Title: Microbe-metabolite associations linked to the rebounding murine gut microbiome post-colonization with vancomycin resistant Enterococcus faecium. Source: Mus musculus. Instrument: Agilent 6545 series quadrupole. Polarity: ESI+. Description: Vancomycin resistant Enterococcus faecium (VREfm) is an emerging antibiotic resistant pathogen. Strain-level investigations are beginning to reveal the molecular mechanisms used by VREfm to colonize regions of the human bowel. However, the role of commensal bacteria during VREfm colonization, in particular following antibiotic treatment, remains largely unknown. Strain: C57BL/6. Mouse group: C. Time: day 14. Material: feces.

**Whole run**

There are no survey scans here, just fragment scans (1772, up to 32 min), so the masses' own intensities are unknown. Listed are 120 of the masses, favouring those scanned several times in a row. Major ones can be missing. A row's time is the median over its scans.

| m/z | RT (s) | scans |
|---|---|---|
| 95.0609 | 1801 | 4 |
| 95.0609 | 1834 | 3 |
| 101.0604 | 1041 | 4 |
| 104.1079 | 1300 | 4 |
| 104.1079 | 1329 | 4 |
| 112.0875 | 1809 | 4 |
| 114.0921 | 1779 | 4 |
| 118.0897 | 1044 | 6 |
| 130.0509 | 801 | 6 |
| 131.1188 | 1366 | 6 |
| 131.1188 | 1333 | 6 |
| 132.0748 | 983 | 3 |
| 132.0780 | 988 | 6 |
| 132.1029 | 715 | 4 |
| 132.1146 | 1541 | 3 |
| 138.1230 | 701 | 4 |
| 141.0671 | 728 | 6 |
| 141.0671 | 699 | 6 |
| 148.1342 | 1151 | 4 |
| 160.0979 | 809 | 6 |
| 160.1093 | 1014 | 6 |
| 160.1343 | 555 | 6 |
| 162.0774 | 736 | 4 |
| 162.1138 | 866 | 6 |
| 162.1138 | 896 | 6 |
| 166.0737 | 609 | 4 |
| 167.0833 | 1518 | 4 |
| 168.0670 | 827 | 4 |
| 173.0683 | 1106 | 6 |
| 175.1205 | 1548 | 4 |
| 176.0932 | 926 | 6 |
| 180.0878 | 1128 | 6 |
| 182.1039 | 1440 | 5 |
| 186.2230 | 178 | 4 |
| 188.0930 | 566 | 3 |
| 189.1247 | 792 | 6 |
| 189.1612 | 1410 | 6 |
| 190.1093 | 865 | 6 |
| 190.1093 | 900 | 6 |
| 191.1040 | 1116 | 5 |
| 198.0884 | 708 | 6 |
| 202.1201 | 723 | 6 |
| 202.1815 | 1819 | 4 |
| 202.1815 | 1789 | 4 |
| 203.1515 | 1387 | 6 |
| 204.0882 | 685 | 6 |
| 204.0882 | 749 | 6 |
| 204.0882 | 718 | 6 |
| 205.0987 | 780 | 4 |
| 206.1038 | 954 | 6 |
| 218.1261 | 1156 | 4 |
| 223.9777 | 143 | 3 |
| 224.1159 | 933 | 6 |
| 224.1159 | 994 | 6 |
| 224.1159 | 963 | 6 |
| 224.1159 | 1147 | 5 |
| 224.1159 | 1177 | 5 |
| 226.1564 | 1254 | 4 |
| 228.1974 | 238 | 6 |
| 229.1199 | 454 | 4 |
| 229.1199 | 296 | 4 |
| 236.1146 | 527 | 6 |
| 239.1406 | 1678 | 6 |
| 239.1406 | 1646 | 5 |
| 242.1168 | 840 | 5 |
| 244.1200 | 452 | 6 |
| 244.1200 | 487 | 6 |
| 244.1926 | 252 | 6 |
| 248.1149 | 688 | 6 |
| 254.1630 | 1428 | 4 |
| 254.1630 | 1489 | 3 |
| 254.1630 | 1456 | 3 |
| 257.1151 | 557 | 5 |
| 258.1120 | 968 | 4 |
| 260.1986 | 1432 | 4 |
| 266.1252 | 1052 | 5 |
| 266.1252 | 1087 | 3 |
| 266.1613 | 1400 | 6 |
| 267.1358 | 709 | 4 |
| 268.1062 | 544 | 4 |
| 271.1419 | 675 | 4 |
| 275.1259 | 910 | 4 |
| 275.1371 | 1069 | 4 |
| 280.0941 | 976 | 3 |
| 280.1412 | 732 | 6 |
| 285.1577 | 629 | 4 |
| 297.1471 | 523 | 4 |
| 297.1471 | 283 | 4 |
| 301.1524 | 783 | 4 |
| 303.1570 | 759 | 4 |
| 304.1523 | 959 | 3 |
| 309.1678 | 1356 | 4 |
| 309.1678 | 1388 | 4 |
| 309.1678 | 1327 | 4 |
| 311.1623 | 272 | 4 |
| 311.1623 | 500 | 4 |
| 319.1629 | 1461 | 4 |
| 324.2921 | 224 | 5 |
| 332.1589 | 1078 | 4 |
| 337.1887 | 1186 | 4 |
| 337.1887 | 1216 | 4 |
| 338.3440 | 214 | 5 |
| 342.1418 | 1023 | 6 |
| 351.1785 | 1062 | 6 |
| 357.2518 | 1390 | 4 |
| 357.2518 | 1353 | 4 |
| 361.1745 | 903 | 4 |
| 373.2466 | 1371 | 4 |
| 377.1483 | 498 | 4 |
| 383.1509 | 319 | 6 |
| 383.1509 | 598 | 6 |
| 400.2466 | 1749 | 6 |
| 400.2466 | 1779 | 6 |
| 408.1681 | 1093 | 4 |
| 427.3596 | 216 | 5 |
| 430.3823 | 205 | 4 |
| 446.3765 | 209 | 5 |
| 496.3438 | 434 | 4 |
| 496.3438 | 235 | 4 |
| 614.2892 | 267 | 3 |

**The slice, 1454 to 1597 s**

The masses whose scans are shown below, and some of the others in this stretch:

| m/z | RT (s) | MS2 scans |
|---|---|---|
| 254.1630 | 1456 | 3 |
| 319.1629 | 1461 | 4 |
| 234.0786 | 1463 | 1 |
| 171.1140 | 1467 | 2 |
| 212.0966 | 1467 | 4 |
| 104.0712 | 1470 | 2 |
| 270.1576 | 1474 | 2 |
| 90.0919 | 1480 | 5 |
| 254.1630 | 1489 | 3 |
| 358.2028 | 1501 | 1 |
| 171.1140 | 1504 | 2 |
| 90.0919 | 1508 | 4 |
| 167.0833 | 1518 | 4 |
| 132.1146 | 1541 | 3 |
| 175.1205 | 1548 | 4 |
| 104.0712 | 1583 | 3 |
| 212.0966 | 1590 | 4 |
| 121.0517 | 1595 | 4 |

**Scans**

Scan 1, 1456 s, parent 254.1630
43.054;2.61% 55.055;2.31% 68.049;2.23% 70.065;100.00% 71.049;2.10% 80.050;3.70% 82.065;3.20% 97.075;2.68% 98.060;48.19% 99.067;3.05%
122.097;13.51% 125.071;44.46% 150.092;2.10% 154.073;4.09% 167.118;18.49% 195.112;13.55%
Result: [M+H]+ of C11H19N5O2; a weak lead is Verpacamide A, NC(N)=NCCCC1NC(=O)C2CCCN2C1=O or something close to it.
Peak formulas, by exact mass: 195.112: C10H15N2O2+ loss of CH5N3; 167.118: C9H15N2O+ loss of C2H5N3O; 125.071: C6H9N2O+ loss of C5H11N3O; 122.097: C8H12N+ loss of C3H8N4O2; 98.060: C5H8NO+ loss of C6H12N4O; 70.065: C4H8N+ loss of C7H12N4O2

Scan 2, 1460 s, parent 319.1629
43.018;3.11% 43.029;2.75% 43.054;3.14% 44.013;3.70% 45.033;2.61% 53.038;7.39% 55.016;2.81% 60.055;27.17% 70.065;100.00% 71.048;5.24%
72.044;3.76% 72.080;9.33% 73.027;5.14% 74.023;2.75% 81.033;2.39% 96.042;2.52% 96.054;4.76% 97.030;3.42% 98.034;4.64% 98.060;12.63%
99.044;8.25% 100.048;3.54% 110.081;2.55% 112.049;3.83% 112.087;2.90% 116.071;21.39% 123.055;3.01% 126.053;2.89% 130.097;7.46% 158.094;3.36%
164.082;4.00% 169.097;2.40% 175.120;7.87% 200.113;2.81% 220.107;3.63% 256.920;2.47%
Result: Ion C12H23N4O6+, likely [M+H]+ of C12H22N4O6; structure open. This scan alone may not settle the call.
Peak formulas, by exact mass: 164.082: C8H10N3O+; 130.097: C5H12N3O+ loss of C7H11NO5; 116.071: C5H10NO2+; 99.044: C5H7O2+; 98.060: C5H8NO+; 73.027: C3H5O2+; 72.080: C4H10N+; 70.065: C4H8N+; 53.038: C4H5+
Ranked candidates for C12H22N4O6 [M+H]+: Imidazolone A, NC(CCCN=C1NC(=O)C(CC(O)C(O)CO)N1)C(=O)O (0.29); NC1=NC(CC(O)C(O)CO)C(=O)N1CCCC(N)C(=O)O (0.09); N=C1NC(=O)C(CC(O)C(O)CO)N1CCCC(N)C(=O)O (0.06); CC1(O)NC(=NCCCC(N)C(=O)O)NC(C)(C(=O)O)C1O (0.03); other (0.53)

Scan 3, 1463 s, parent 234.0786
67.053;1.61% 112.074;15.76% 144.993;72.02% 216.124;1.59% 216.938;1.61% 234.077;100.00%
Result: Ion C7H17NNaO4S+, likely [M+Na]+ of C7H17NO4S; structure open.
Peak formulas, by exact mass: 234.077: C7H17NNaO4S+ (precursor); 144.993: C3H6NaO3S+ loss of C4H11NO; 112.074: C4H11NNaO+ loss of C3H6O3S
Ranked candidates for C7H17NO4S [M+Na]+: C[N+](C)(CCO)CCCS(=O)(=O)[O-] (0.50); other (0.50)

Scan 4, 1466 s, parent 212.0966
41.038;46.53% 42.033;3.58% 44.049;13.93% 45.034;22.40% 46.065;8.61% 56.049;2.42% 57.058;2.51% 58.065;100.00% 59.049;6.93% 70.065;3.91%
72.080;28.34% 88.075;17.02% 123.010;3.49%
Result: [M]+ of C7H18NO4S, probably C[N+](C)(CCO)CCCS(=O)(=O)[O-].
Peak formulas, by exact mass: 88.075: C4H10NO+ loss of C3H8O3S; 72.080: C4H10N+ loss of C3H8O4S; 59.049: C3H7O+ loss of C4H11NO3S; 58.065: C3H8N+ dimethyliminium; 46.065: C2H8N+ loss of C5H10O4S; 45.034: C2H5O+ loss of C5H13NO3S; 44.049: C2H6N+ loss of C5H12O4S; 41.038: C3H5+
Ranked candidates for C7H17NO4S [M]+: C[N+](C)(CCO)CCCS(=O)(=O)[O-] (0.81); other (0.19)

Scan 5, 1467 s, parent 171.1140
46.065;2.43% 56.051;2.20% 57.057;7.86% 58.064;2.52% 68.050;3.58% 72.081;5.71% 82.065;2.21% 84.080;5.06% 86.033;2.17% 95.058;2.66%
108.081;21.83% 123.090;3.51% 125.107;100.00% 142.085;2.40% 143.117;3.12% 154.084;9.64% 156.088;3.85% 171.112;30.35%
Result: Ion C8H15N2O2+, likely [M+H]+ of C8H14N2O2; structure open. Likely class: Carboxylic acids and derivatives.
Peak formulas, by exact mass: 171.112: C8H15N2O2+ (precursor); 125.107: C7H13N2+ loss of CH2O2; 108.081: C7H10N+ loss of CH5NO2; 72.081: C4H10N+ loss of C4H5NO2

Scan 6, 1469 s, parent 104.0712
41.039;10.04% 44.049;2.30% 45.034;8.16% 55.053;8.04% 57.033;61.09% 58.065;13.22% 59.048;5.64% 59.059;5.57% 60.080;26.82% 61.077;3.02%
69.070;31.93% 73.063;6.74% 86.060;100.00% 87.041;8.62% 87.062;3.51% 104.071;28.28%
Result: [M+H]+ of C4H9NO2, probably 3-aminoisobutanoic acid, CC(CN)C(=O)O.
Peak formulas, by exact mass: 104.071: C4H10NO2+ (precursor); 86.060: C4H8NO+ loss of H2O; 60.080: C3H10N+ loss of CO2; 58.065: C3H8N+ loss of CH2O2; 57.033: C3H5O+ loss of CH5NO; 45.034: C2H5O+ loss of C2H5NO; 41.039: C3H5+ loss of CH5NO2
Ranked candidates for C4H9NO2 [M+H]+: 3-aminoisobutanoic acid, CC(CN)C(=O)O (0.84); other (0.16)

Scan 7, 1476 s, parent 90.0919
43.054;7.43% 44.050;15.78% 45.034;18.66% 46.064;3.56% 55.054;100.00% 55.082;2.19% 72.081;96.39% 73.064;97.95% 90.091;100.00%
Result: [M+H]+ of C4H11NO; best candidate, uncertain: Dimethylethanolamine, CN(C)CCO.
Peak formulas, by exact mass: 90.091: C4H12NO+ (precursor); 73.064: C4H9O+ loss of NH3; 72.081: C4H10N+ loss of H2O; 55.054: C4H7+ loss of H2O + NH3; 45.034: C2H5O+ loss of C2H7N; 44.050: C2H6N+ loss of C2H6O; 43.054: C3H7+ loss of CH5NO
Ranked candidates for C4H11NO [M+H]+: Dimethylethanolamine, CN(C)CCO (0.54); 3-aminobutan-2-ol, CC(N)C(C)O (0.15); other (0.31)

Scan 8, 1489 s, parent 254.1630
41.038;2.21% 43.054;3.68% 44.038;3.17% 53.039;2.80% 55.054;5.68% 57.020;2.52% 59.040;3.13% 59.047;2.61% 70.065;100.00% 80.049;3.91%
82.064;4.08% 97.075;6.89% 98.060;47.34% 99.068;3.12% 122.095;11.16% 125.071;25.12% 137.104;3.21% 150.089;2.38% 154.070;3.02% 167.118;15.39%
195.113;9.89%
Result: [M+H]+ of C11H19N5O2; a weak lead is Verpacamide A, NC(N)=NCCCC1NC(=O)C2CCCN2C1=O or something close to it. Likely class: Carboxylic acids and derivatives.
Peak formulas, by exact mass: 195.113: C10H15N2O2+ loss of CH5N3; 167.118: C9H15N2O+ loss of C2H5N3O; 125.071: C6H9N2O+ loss of C5H11N3O; 122.095: C8H12N+ loss of C3H8N4O2; 98.060: C5H8NO+ loss of C6H12N4O; 70.065: C4H8N+ loss of C7H12N4O2; 55.054: C4H7+ loss of C7H13N5O2

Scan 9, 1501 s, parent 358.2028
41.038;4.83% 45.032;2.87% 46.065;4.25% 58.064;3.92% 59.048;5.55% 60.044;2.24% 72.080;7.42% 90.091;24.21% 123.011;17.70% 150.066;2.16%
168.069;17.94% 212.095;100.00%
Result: Small ions: 90.091 C4H12NO+, 72.080 C4H10N+. No formula scored well. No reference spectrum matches.

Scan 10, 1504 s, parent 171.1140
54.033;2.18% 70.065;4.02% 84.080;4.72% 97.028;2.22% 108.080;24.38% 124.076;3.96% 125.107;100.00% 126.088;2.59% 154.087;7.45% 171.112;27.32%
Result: Ion C8H15N2O2+, likely [M+H]+ of C8H14N2O2; structure open.
Peak formulas, by exact mass: 171.112: C8H15N2O2+ (precursor); 154.087: C8H12NO2+ loss of NH3; 125.107: C7H13N2+ loss of CH2O2; 108.080: C7H10N+ loss of CH5NO2; 84.080: C5H10N+ loss of C3H5NO2; 70.065: C4H8N+ loss of C4H7NO2

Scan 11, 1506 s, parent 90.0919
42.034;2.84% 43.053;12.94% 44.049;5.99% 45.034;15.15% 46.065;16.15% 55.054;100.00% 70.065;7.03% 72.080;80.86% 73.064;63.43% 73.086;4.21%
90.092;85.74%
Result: [M+H]+ of C4H11NO; best candidate, uncertain: Dimethylethanolamine, CN(C)CCO.
Peak formulas, by exact mass: 90.092: C4H12NO+ (precursor); 73.064: C4H9O+ loss of NH3; 72.080: C4H10N+ loss of H2O; 55.054: C4H7+ loss of H2O + NH3; 46.065: C2H8N+ loss of C2H4O; 45.034: C2H5O+ loss of C2H7N; 44.049: C2H6N+ loss of C2H6O; 43.053: C3H7+ loss of CH5NO
Ranked candidates for C4H11NO [M+H]+: Dimethylethanolamine, CN(C)CCO (0.55); 3-aminobutan-2-ol, CC(N)C(C)O (0.15); other (0.30)

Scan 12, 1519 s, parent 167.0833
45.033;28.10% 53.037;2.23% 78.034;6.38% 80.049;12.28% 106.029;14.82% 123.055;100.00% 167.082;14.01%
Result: Ion C8H11N2O2+, likely [M+H]+ of C8H10N2O2; structure open.
Peak formulas, by exact mass: 167.082: C8H11N2O2+ (precursor); 123.055: C6H7N2O+ loss of C2H4O; 106.029: C6H4NO+ loss of C2H7NO; 80.049: C5H6N+ loss of C3H5NO2; 78.034: C5H4N+ loss of C3H7NO2; 45.033: C2H5O+ loss of C6H6N2O

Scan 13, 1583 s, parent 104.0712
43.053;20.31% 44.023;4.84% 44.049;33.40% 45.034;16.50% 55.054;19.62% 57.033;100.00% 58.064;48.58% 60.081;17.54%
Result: [M+H]+ of C4H9NO2; probably 3-aminoisobutanoic acid, CC(CN)C(=O)O or a near isomer.
Peak formulas, by exact mass: 60.081: C3H10N+ loss of CO2; 58.064: C3H8N+ loss of CH2O2; 57.033: C3H5O+ loss of CH5NO; 45.034: C2H5O+ loss of C2H5NO; 44.049: C2H6N+ loss of C2H4O2; 43.053: C3H7+ loss of CH3NO2
Ranked candidates for C4H9NO2 [M+H]+: 3-aminoisobutanoic acid, CC(CN)C(=O)O (0.45); other (0.55)

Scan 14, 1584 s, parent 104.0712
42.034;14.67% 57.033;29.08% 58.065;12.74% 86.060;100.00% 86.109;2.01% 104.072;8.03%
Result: [M+H]+ of C4H9NO2; a weak lead is 3-aminoisobutanoic acid, CC(CN)C(=O)O or something close to it.
Peak formulas, by exact mass: 86.060: C4H8NO+ loss of H2O; 58.065: C3H8N+ loss of CH2O2; 57.033: C3H5O+ loss of CH5NO; 42.034: C2H4N+ loss of C2H6O2
Ranked candidates for C4H9NO2 [M+H]+: 3-aminoisobutanoic acid, CC(CN)C(=O)O (0.40); other (0.60)

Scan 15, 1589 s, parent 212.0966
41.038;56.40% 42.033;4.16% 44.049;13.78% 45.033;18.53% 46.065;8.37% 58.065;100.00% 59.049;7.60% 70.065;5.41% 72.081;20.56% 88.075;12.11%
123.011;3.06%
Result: [M]+ of C7H18NO4S, probably C[N+](C)(CCO)CCCS(=O)(=O)[O-].
Peak formulas, by exact mass: 88.075: C4H10NO+ loss of C3H8O3S; 72.081: C4H10N+ loss of C3H8O4S; 70.065: C4H8N+; 59.049: C3H7O+ loss of C4H11NO3S; 58.065: C3H8N+ dimethyliminium; 46.065: C2H8N+ loss of C5H10O4S; 45.033: C2H5O+ loss of C5H13NO3S; 44.049: C2H6N+ loss of C5H12O4S; 42.033: C2H4N+; 41.038: C3H5+
Ranked candidates for C7H17NO4S [M]+: C[N+](C)(CCO)CCCS(=O)(=O)[O-] (0.81); other (0.19)

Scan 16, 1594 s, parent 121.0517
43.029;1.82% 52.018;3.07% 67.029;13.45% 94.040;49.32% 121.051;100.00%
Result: [M+H]+ of C5H4N4, probably Purine, c1ncc2nc[nH]c2n1.
Peak formulas, by exact mass: 121.051: C5H5N4+ (precursor); 94.040: C4H4N3+ loss of HCN; 67.029: C3H3N2+ loss of C2H2N2; 52.018: C3H2N+ loss of C2H3N3
Ranked candidates for C5H4N4 [M+H]+: Purine, c1ncc2nc[nH]c2n1 (0.86); other (0.14)

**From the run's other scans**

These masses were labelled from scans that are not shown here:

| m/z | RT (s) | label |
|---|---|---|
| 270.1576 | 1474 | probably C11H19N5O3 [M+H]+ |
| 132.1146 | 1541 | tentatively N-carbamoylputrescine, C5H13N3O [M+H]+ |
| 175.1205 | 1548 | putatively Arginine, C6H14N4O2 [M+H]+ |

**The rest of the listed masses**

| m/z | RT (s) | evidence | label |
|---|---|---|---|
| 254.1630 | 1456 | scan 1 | tentatively Verpacamide A or an isomer, C11H19N5O2 [M+H]+ |
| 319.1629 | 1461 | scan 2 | probably C12H22N4O6 [M+H]+ |
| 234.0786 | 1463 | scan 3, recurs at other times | probably C7H17NO4S [M+Na]+ (perhaps background, or a peak's tail) |
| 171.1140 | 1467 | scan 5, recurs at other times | probably C8H14N2O2 [M+H]+ (perhaps background, or a peak's tail) |
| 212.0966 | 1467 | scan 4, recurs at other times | likely C[N+](C)(CCO)CCCS(=O)(=O)[O-], C7H18NO4S [M]+, usually a lab contaminant (perhaps background, or a peak's tail) |
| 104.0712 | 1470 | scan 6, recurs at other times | likely 3-aminoisobutanoic acid, C4H9NO2 [M+H]+ (perhaps background, or a peak's tail) |
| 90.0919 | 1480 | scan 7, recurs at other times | tentatively Dimethylethanolamine, C4H11NO [M+H]+ (perhaps background, or a peak's tail) |
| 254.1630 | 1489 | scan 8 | tentatively Verpacamide A or an isomer, C11H19N5O2 [M+H]+ |
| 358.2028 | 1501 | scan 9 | unknown |
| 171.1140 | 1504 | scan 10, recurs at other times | probably C8H14N2O2 [M+H]+ (perhaps background, or a peak's tail) |
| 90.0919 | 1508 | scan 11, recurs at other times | tentatively Dimethylethanolamine, C4H11NO [M+H]+ (perhaps background, or a peak's tail) |
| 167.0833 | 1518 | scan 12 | probably C8H10N2O2 [M+H]+ |
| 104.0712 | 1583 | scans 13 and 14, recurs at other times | likely 3-aminoisobutanoic acid or an isomer, C4H9NO2 [M+H]+ (perhaps background, or a peak's tail) |
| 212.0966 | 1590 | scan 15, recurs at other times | likely C[N+](C)(CCO)CCCS(=O)(=O)[O-], C7H18NO4S [M]+, usually a lab contaminant (perhaps background, or a peak's tail) |
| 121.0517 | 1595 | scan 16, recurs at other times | likely Purine, C5H4N4 [M+H]+ (perhaps background, or a peak's tail) |